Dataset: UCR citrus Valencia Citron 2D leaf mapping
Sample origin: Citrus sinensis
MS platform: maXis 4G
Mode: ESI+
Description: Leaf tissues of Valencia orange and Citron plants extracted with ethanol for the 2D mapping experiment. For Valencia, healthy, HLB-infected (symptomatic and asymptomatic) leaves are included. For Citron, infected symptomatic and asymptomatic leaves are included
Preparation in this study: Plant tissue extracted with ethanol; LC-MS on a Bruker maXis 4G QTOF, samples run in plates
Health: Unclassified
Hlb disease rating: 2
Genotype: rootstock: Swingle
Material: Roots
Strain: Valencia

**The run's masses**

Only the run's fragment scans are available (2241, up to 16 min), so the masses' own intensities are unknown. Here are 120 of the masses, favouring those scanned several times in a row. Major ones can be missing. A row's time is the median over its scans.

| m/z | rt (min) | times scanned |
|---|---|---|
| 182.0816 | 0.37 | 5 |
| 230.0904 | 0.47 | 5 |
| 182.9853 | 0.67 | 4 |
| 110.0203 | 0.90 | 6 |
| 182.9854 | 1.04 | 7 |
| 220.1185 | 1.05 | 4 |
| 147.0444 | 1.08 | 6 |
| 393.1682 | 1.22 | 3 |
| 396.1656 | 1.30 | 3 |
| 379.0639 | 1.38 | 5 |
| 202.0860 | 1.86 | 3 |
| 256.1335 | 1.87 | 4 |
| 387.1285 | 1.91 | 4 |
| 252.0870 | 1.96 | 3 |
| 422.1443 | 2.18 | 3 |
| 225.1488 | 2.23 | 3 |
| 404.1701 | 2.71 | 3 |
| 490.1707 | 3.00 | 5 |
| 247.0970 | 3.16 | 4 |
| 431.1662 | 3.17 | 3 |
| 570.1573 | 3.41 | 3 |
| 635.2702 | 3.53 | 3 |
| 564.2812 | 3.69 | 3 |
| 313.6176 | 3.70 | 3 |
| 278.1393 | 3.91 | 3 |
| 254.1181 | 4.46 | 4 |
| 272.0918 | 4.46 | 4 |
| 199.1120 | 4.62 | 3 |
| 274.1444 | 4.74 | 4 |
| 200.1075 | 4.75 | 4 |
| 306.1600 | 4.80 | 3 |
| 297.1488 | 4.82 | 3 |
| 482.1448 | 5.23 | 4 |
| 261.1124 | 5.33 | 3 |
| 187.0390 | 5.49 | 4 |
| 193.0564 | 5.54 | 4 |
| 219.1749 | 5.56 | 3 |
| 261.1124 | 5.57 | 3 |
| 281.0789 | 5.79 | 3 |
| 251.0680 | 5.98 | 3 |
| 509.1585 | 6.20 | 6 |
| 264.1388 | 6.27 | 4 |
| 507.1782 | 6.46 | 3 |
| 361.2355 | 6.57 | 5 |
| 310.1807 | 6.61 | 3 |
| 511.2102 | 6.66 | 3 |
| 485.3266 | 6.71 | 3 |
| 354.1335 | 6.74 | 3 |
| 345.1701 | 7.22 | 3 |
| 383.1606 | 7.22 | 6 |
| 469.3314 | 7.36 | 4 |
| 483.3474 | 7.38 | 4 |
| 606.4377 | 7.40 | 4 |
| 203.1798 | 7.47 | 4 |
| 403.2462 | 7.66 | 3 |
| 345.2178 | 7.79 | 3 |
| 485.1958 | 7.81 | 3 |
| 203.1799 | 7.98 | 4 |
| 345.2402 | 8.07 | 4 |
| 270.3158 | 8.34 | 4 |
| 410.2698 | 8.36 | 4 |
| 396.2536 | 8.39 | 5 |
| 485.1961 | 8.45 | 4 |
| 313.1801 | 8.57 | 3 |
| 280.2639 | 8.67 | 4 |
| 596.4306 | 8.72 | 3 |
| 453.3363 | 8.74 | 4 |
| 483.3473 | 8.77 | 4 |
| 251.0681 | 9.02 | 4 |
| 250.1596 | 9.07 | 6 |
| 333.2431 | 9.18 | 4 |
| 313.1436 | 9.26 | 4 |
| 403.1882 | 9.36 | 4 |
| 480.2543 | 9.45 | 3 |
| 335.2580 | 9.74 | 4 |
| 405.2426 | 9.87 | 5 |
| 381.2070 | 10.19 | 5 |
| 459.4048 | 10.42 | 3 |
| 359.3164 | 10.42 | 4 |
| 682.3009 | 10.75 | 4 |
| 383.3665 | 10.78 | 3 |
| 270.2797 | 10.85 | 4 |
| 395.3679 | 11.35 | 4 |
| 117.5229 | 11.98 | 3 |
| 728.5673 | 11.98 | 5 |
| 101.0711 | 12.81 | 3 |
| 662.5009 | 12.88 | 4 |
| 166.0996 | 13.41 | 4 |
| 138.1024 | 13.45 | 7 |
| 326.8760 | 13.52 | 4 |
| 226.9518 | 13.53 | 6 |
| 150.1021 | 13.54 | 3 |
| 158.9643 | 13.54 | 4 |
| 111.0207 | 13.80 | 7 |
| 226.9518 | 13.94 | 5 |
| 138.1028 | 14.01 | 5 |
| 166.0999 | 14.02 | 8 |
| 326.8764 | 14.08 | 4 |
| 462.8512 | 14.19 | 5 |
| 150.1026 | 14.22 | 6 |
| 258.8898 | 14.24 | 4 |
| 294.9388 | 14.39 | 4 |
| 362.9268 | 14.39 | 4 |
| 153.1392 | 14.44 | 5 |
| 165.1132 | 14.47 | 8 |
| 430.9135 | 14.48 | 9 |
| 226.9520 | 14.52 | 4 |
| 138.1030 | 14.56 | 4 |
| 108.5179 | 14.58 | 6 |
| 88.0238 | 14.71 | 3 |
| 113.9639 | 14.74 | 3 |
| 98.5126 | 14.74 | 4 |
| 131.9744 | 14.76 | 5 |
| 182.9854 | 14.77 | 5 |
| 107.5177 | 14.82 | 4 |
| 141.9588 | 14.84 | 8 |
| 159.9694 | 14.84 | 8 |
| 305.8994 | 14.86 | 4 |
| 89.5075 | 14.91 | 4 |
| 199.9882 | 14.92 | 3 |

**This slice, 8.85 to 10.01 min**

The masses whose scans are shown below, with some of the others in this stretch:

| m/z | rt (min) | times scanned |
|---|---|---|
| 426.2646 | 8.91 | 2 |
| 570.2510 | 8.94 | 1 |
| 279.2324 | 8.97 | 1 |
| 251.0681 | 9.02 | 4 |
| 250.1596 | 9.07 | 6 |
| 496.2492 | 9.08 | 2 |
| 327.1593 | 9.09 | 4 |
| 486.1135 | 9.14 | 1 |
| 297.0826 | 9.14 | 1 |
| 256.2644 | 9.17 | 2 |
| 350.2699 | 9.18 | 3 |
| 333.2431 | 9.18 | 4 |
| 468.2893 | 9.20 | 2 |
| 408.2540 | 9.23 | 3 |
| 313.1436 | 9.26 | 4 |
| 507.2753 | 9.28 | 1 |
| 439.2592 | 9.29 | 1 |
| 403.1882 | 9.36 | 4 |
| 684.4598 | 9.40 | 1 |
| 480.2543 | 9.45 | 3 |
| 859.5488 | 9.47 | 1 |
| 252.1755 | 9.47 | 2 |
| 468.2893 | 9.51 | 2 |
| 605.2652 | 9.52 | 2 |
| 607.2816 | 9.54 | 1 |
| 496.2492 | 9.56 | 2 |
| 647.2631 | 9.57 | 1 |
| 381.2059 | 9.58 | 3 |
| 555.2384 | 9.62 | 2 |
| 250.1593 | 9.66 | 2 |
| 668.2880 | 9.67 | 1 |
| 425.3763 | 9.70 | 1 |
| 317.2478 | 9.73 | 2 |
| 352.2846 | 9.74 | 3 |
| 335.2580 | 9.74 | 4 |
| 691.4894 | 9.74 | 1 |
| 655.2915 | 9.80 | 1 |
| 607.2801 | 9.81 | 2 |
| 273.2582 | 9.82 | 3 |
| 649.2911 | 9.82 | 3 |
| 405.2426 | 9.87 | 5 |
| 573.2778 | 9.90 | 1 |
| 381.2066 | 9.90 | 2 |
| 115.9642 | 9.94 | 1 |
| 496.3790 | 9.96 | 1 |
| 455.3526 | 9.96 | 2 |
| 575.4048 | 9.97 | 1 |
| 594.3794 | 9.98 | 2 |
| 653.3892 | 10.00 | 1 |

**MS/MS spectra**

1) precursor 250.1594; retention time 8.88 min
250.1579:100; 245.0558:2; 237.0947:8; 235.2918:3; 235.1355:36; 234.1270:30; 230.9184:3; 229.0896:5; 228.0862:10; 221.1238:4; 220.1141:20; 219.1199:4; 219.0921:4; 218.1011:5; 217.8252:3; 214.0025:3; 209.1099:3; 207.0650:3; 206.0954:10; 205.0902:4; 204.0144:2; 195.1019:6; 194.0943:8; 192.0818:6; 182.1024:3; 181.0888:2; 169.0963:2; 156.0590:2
Likely formula C18H19N ([M+H]+, ion C18H20N+). Estimated probability 0.85.
Peaks: 250.1579: precursor; 234.1270: C17H16N+ loss of CH4; 220.1141: C16H14N+ loss of C2H6; 206.0954: C15H12N+ loss of C3H8; 192.0818: C14H10N+ loss of C4H10

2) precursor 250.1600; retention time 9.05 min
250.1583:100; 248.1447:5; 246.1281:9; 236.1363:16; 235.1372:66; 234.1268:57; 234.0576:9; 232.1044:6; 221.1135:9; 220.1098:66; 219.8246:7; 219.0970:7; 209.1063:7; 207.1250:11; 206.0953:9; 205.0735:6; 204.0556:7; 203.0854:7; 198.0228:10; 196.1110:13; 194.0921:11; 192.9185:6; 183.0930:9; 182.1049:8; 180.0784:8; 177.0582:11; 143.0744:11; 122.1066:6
Likely formula C18H19N ([M+H]+, ion C18H20N+).

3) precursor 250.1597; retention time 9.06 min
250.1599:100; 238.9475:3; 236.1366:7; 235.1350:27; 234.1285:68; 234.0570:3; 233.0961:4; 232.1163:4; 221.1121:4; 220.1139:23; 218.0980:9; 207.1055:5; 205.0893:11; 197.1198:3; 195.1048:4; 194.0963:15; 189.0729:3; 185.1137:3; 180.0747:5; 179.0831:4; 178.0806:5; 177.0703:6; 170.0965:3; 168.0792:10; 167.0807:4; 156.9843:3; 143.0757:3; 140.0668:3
Likely formula C18H19N ([M+H]+, ion C18H20N+). Estimated probability 0.76.
Peaks: 250.1599: precursor; 234.1285: C17H16N+ loss of CH4; 220.1139: C16H14N+ loss of C2H6; 194.0963: C14H12N+ loss of C4H8; 177.0703: C14H9+ loss of C4H11N; 170.0965: C12H12N+ loss of C6H8

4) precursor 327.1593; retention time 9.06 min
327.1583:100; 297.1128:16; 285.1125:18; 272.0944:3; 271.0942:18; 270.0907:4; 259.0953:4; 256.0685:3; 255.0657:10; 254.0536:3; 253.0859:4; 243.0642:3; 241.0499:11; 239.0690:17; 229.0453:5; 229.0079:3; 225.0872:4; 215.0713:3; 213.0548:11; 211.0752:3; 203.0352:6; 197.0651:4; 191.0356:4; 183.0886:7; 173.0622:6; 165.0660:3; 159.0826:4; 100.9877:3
[M+H]+ of C20H22O4; a weak lead is Dentatin, C=CC(C)(C)c1c2c(c(OC)c3ccc(=O)oc13)C=CC(C)(C)O2 or something close to it. Estimated probability 0.51.
Peaks: 327.1583: precursor; 297.1128: C18H17O4+ loss of C2H6; 285.1125: C17H17O4+ loss of C3H6; 259.0953: C15H15O4+ loss of C5H8; 255.0657: C15H11O4+ loss of C5H12; 253.0859: C16H13O3+ loss of C4H10O; 243.0642: C14H11O4+ loss of C6H12; 241.0499: C14H9O4+ loss of C6H14; 239.0690: C15H11O3+ loss of C5H12O; 215.0713: C13H11O3+; 213.0548: C13H9O3+; 211.0752: C14H11O2+; 203.0352: C11H7O4+; 191.0356: C10H7O4+; 100.9877: C3HO4+
Structure candidates for C20H22O4 [M+H]+, most likely first: Dentatin, C=CC(C)(C)c1c2c(c(OC)c3ccc(=O)oc13)C=CC(C)(C)O2: 0.39; C=CC(C)(C)c1c(OC)c2c(c3ccc(=O)oc13)OC(C)(C)C=C2: 0.17; none of these: 0.44

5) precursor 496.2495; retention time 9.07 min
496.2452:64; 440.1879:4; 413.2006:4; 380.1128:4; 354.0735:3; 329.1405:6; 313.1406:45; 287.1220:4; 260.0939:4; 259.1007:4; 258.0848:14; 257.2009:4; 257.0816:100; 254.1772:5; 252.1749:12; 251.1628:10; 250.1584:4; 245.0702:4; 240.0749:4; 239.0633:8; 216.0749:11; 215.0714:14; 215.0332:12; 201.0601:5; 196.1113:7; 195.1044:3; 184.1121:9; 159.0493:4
Best ion formula, uncertain: C32H34NO4+. Estimated probability 0.53.
Peaks: 496.2452: precursor; 257.0816: C15H13O4+; 254.1772: C14H24NO3+; 252.1749: C18H22N+; 251.1628: C15H23O3+; 215.0714: C13H11O3+; 215.0332: C12H7O4+; 196.1113: C14H14N+; 184.1121: C13H14N+

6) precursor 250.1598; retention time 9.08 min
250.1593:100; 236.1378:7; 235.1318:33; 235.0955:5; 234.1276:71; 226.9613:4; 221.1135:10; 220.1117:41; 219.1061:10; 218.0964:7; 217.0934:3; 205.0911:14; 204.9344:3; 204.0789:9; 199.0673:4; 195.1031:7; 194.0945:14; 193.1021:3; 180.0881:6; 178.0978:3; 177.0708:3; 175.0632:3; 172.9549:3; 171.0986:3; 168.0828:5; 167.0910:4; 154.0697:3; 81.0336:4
Likely formula C18H19N ([M+H]+, ion C18H20N+). This scan alone may not settle the call. Estimated probability 0.77.
Peaks: 250.1593: precursor; 234.1276: C17H16N+ loss of CH4; 220.1117: C16H14N+ loss of C2H6; 177.0708: C14H9+ loss of C4H11N

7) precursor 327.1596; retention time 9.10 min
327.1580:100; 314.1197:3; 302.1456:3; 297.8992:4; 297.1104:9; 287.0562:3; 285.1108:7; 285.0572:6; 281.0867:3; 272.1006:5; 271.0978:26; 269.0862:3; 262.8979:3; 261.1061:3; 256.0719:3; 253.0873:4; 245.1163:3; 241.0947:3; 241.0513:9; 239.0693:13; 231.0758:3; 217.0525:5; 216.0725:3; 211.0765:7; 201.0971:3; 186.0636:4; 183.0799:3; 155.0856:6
Best ion formula, uncertain: C20H23O4+. Estimated probability 0.85.
Peaks: 327.1580: precursor; 297.1104: C18H17O4+ loss of C2H6; 285.1108: C17H17O4+ loss of C3H6; 271.0978: C16H15O4+ loss of C4H8; 253.0873: C16H13O3+ loss of C4H10O; 245.1163: C15H17O3+ loss of C5H6O; 241.0513: C14H9O4+ loss of C6H14; 239.0693: C15H11O3+ loss of C5H12O; 211.0765: C14H11O2+; 183.0799: C13H11O+; 155.0856: C12H11+

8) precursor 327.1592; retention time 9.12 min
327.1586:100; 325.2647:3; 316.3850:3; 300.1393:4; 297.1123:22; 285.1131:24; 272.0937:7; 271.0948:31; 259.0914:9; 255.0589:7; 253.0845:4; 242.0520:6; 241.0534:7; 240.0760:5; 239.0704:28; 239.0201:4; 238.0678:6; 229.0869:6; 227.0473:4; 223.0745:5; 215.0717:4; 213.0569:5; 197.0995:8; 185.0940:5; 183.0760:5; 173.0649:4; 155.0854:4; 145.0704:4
Likely formula C20H22O4 ([M+H]+, ion C20H23O4+). Estimated probability 0.88.
Peaks: 327.1586: precursor; 297.1123: C18H17O4+ loss of C2H6; 285.1131: C17H17O4+ loss of C3H6; 271.0948: C16H15O4+ loss of C4H8; 253.0845: C16H13O3+ loss of C4H10O; 239.0704: C15H11O3+ loss of C5H12O; 229.0869: C14H13O3+ loss of C6H10O; 223.0745: C15H11O2+; 215.0717: C13H11O3+; 155.0854: C12H11+
Structure candidates for C20H22O4 [M+H]+, most likely first: Dentatin, C=CC(C)(C)c1c2c(c(OC)c3ccc(=O)oc13)C=CC(C)(C)O2: 0.46; Pulverochromenol, CC(C)=CCc1c2c(cc3c(=O)cc(CO)oc13)C=CC(C)(C)O2: 0.07; C=CCc1cc(OC)c(O)c(-c2cc(CC=C)c(O)c(OC)c2)c1: 0.07; C=CC(C)(C)c1c(OC)c2c(c3ccc(=O)oc13)OC(C)(C)C=C2: 0.06; none of these: 0.34

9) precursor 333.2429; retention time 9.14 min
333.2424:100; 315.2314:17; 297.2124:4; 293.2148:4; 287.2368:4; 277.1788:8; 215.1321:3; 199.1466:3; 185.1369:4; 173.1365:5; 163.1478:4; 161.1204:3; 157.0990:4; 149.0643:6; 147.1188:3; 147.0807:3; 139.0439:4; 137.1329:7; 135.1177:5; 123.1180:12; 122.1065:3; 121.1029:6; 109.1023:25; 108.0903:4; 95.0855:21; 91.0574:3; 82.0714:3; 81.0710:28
Composition C21H33O3+; not identified further. Estimated probability 1.00.
Peaks: 333.2424: precursor; 315.2314: C21H31O2+ loss of H2O; 287.2368: C20H31O+ loss of CH2O2; 277.1788: C17H25O3+ loss of C4H8; 199.1466: C15H19+; 163.1478: C12H19+; 147.0807: C10H11O+; 137.1329: C10H17+; 135.1177: C10H15+; 123.1180: C9H15+; 109.1023: C8H13+; 95.0855: C7H11+; 81.0710: C6H9+

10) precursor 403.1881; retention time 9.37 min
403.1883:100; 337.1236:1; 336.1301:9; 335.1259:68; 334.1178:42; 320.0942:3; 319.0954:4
Likely formula C24H28O4 ([M+Na]+, ion C24H28NaO4+). Estimated probability 0.98.
Peaks: 403.1883: precursor; 335.1259: C19H20NaO4+ loss of C5H8; 319.0954: C18H16NaO4+ loss of C6H12
Structure candidates for C24H28O4 [M+Na]+, most likely first: Ponfolin, C=CC(C)(C)Oc1c2c(c(C(C)(C)C=C)c3oc(=O)ccc13)OC(C)(C)C=C2: 0.26; Clausarin, C=CC(C)(C)c1cc2c(O)c3c(c(C(C)(C)C=C)c2oc1=O)OC(C)(C)C=C3: 0.04; none of these: 0.70

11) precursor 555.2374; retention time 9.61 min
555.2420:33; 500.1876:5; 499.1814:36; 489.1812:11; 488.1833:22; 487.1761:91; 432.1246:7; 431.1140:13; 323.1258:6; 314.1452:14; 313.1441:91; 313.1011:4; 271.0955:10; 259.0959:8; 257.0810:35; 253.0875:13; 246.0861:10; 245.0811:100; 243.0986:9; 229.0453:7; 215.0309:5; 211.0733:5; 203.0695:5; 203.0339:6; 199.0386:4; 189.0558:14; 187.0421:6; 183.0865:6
Likely formula C34H34O7 ([M+H]+, ion C34H35O7+). Estimated probability 0.91.
Peaks: 555.2420: precursor; 487.1761: C29H27O7+ loss of C5H8; 431.1140: C25H19O7+; 323.1258: C20H19O4+; 313.1441: C19H21O4+; 271.0955: C16H15O4+; 259.0959: C15H15O4+; 257.0810: C15H13O4+; 253.0875: C16H13O3+; 245.0811: C14H13O4+; 203.0695: C12H11O3+; 203.0339: C11H7O4+; 199.0386: C12H7O3+; 189.0558: C11H9O3+; 183.0865: C6H15O6+

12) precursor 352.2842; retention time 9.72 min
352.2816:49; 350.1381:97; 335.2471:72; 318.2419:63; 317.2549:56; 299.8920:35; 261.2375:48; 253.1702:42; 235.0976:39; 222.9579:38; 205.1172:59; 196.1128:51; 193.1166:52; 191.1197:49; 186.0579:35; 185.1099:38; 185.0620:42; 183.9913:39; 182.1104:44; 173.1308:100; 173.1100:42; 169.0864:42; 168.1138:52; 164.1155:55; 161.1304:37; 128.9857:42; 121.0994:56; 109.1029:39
Best ion formula, uncertain: C21H38NO3+. Much of the strong signal is not assigned to this ion.

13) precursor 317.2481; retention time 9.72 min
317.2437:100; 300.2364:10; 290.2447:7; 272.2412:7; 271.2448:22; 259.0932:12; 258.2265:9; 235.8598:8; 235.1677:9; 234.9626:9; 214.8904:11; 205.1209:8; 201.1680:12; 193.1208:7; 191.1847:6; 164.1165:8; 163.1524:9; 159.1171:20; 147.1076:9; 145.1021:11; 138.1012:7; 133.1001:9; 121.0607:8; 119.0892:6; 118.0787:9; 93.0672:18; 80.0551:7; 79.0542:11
Mass differences fit CH2O2 to 271.2448. Small ions: 159.1171 C12H15+, 145.1021 C11H13+, 79.0542 C6H7+.

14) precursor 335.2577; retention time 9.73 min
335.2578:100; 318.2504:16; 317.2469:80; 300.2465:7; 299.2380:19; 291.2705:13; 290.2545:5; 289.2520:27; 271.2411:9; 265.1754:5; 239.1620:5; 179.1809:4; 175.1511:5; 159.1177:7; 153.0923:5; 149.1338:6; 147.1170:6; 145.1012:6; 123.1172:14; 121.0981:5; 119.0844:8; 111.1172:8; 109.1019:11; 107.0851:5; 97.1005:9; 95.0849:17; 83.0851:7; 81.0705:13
Composition C21H35O3+; not identified further. Estimated probability 0.99.
Peaks: 335.2578: precursor; 317.2469: C21H33O2+ loss of H2O; 299.2380: C21H31O+ loss of 2 H2O; 291.2705: C20H35O+ loss of CO2; 289.2520: C20H33O+ loss of CH2O2; 271.2411: C20H31+ loss of CH2O2 + H2O; 179.1809: C13H23+; 159.1177: C12H15+; 153.0923: C9H13O2+; 149.1338: C11H17+; 147.1170: C11H15+; 145.1012: C11H13+; 123.1172: C9H15+; 119.0844: C9H11+; 111.1172: C8H15+; 109.1019: C8H13+; 107.0851: C8H11+; 97.1005: C7H13+; 95.0849: C7H11+; 83.0851: C6H11+; 81.0705: C6H9+

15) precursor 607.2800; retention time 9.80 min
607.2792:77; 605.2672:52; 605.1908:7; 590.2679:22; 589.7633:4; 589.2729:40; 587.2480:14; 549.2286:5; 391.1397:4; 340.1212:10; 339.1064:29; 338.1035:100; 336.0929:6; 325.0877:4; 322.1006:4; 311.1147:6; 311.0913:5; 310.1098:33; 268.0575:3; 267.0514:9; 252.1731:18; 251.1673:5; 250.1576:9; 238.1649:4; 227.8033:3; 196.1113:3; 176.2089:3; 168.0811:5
Best ion formula, uncertain: C37H39N2O6+. Estimated probability 0.74.
Peaks: 607.2792: precursor; 589.2729: C37H37N2O5+ loss of H2O; 549.2286: C35H33O6+ loss of C2H6N2; 338.1035: C19H16NO5+; 311.0913: C18H15O5+; 310.1098: C18H16NO4+; 252.1731: C18H22N+; 250.1576: C18H20N+; 168.0811: C12H10N+

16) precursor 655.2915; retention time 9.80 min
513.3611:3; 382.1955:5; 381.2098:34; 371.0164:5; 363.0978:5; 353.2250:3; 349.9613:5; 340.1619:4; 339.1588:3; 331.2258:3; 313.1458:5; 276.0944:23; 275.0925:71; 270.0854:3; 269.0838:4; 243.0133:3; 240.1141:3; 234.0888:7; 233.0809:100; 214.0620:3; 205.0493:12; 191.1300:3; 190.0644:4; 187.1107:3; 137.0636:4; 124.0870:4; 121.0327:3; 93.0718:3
Best ion formula, uncertain: C39H43O9+. Estimated probability 0.58.
Peaks: 313.1458: C19H21O4+; 275.0925: C15H15O5+; 233.0809: C13H13O4+; 205.0493: C11H9O4+
Structure candidates for C39H42O9 [M+H]+, most likely first: C=CC(C)(C)c1cc2c(OC3c4c(cc(OC)c5ccc(=O)oc45)OC(C)(C)C3O)c3c(c(C(C)(C)C=C)c2oc1=O)OC(C)(C)C=C3 (in silico): 0.15; none of these: 0.85

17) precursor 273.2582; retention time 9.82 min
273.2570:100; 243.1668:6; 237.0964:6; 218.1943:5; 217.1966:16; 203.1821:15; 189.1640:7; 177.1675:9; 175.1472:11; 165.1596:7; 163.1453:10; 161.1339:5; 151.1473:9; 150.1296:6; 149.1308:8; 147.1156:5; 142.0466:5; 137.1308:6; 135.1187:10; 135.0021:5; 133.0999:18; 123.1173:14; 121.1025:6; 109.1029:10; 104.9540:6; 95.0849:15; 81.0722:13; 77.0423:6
Composition C20H33+; not identified further.

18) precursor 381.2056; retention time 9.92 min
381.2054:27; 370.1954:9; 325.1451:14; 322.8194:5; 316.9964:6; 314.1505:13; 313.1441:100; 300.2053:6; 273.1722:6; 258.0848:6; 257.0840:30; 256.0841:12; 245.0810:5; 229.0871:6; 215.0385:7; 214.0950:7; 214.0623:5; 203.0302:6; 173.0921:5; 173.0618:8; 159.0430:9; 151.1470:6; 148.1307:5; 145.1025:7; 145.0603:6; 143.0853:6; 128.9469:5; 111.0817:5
Likely formula C24H28O4 ([M+H]+, ion C24H29O4+). This scan alone may not settle the call. Estimated probability 0.87.
Peaks: 381.2054: precursor; 325.1451: C20H21O4+ loss of C4H8; 313.1441: C19H21O4+ loss of C5H8; 245.0810: C14H13O4+; 229.0871: C14H13O3+; 159.0430: C10H7O2+; 151.1470: C11H19+; 145.1025: C11H13+; 143.0853: C11H11+; 111.0817: C7H11O+

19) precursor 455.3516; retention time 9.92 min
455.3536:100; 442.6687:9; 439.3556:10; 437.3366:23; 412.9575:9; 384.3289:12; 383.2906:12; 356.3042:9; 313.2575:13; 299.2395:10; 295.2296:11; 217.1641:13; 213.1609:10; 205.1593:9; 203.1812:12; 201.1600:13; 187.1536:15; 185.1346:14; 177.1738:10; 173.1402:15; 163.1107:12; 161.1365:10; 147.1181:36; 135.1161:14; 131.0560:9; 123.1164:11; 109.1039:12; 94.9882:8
Composition C30H47O3+; not identified further.

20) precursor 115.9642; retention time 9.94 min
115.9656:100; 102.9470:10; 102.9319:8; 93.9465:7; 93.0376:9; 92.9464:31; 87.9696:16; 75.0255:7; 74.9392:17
Probably not a sample metabolite as such: nickel adduct ion, NiC2H4NO+. Estimated probability 0.58.

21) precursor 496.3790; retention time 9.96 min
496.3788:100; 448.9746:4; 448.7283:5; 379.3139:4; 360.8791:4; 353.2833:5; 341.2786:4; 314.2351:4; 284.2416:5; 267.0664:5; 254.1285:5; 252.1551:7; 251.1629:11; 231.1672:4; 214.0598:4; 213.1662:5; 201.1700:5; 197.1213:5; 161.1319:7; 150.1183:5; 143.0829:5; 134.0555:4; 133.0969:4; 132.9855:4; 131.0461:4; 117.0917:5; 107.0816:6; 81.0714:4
Best ion formula, uncertain: C32H50NO3+. Another ion of the same compound would help confirm this.

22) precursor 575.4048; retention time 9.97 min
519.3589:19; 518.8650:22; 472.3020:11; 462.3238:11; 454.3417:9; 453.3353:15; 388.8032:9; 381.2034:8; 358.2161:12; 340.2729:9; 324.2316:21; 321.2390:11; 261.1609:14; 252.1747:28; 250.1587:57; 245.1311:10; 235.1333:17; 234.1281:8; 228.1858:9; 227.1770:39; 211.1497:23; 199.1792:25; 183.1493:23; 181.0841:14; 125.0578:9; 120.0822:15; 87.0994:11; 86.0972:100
Small ions: 86.0972 C5H12N+. Commonly read as 86.0972 (leucine or isoleucine immonium), though other structures fit. Formula candidates: C33H55N2O6+, score 0.16.

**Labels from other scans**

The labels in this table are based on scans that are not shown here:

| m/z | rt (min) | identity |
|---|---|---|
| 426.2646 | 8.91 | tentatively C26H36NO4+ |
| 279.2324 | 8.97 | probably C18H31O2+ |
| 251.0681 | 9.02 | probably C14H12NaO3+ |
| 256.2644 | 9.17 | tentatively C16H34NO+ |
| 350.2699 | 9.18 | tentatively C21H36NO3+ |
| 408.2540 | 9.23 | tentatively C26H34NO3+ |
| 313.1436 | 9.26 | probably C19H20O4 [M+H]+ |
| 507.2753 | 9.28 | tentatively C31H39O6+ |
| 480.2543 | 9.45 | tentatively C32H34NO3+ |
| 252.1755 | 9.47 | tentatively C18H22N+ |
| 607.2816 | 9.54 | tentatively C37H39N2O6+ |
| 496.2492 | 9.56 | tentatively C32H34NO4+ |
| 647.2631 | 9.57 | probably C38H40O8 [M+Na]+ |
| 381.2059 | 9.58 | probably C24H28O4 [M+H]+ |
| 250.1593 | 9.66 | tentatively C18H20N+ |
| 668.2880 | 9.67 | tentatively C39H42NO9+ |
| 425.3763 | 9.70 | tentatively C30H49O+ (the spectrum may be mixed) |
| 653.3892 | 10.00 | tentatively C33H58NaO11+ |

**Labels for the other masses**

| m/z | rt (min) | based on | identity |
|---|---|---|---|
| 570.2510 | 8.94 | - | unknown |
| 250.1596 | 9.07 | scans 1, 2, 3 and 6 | probably C18H19N [M+H]+ |
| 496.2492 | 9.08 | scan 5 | tentatively C32H34NO4+ |
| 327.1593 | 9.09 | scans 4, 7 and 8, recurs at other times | tentatively Dentatin or an isomer, C20H22O4 [M+H]+ (perhaps background, or a peak's tail) |
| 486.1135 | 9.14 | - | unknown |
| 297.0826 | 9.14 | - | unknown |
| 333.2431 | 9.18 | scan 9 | C21H33O3+ |
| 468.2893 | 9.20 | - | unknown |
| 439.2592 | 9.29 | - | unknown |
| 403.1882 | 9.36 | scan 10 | probably C24H28O4 [M+Na]+ |
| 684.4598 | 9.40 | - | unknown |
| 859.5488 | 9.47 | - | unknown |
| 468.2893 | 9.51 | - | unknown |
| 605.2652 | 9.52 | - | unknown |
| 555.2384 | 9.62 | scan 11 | probably C34H34O7 [M+H]+ |
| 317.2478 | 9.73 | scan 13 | unknown |
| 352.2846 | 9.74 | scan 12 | tentatively C21H38NO3+ (the spectrum may be mixed) |
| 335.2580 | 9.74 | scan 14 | C21H35O3+ |
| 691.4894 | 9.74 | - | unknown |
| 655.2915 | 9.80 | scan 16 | tentatively C39H43O9+ |
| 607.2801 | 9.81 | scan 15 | tentatively C37H39N2O6+ |
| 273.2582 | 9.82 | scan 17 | probably C20H33+ |
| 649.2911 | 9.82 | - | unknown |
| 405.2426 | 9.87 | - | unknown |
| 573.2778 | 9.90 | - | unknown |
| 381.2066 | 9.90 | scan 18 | probably C24H28O4 [M+H]+ |
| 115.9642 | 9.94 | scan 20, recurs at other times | probably a nickel adduct ion (perhaps background, or a peak's tail) |
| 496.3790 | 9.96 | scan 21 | tentatively C32H50NO3+ |
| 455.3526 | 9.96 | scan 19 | probably C30H47O3+ |
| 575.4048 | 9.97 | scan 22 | unknown |
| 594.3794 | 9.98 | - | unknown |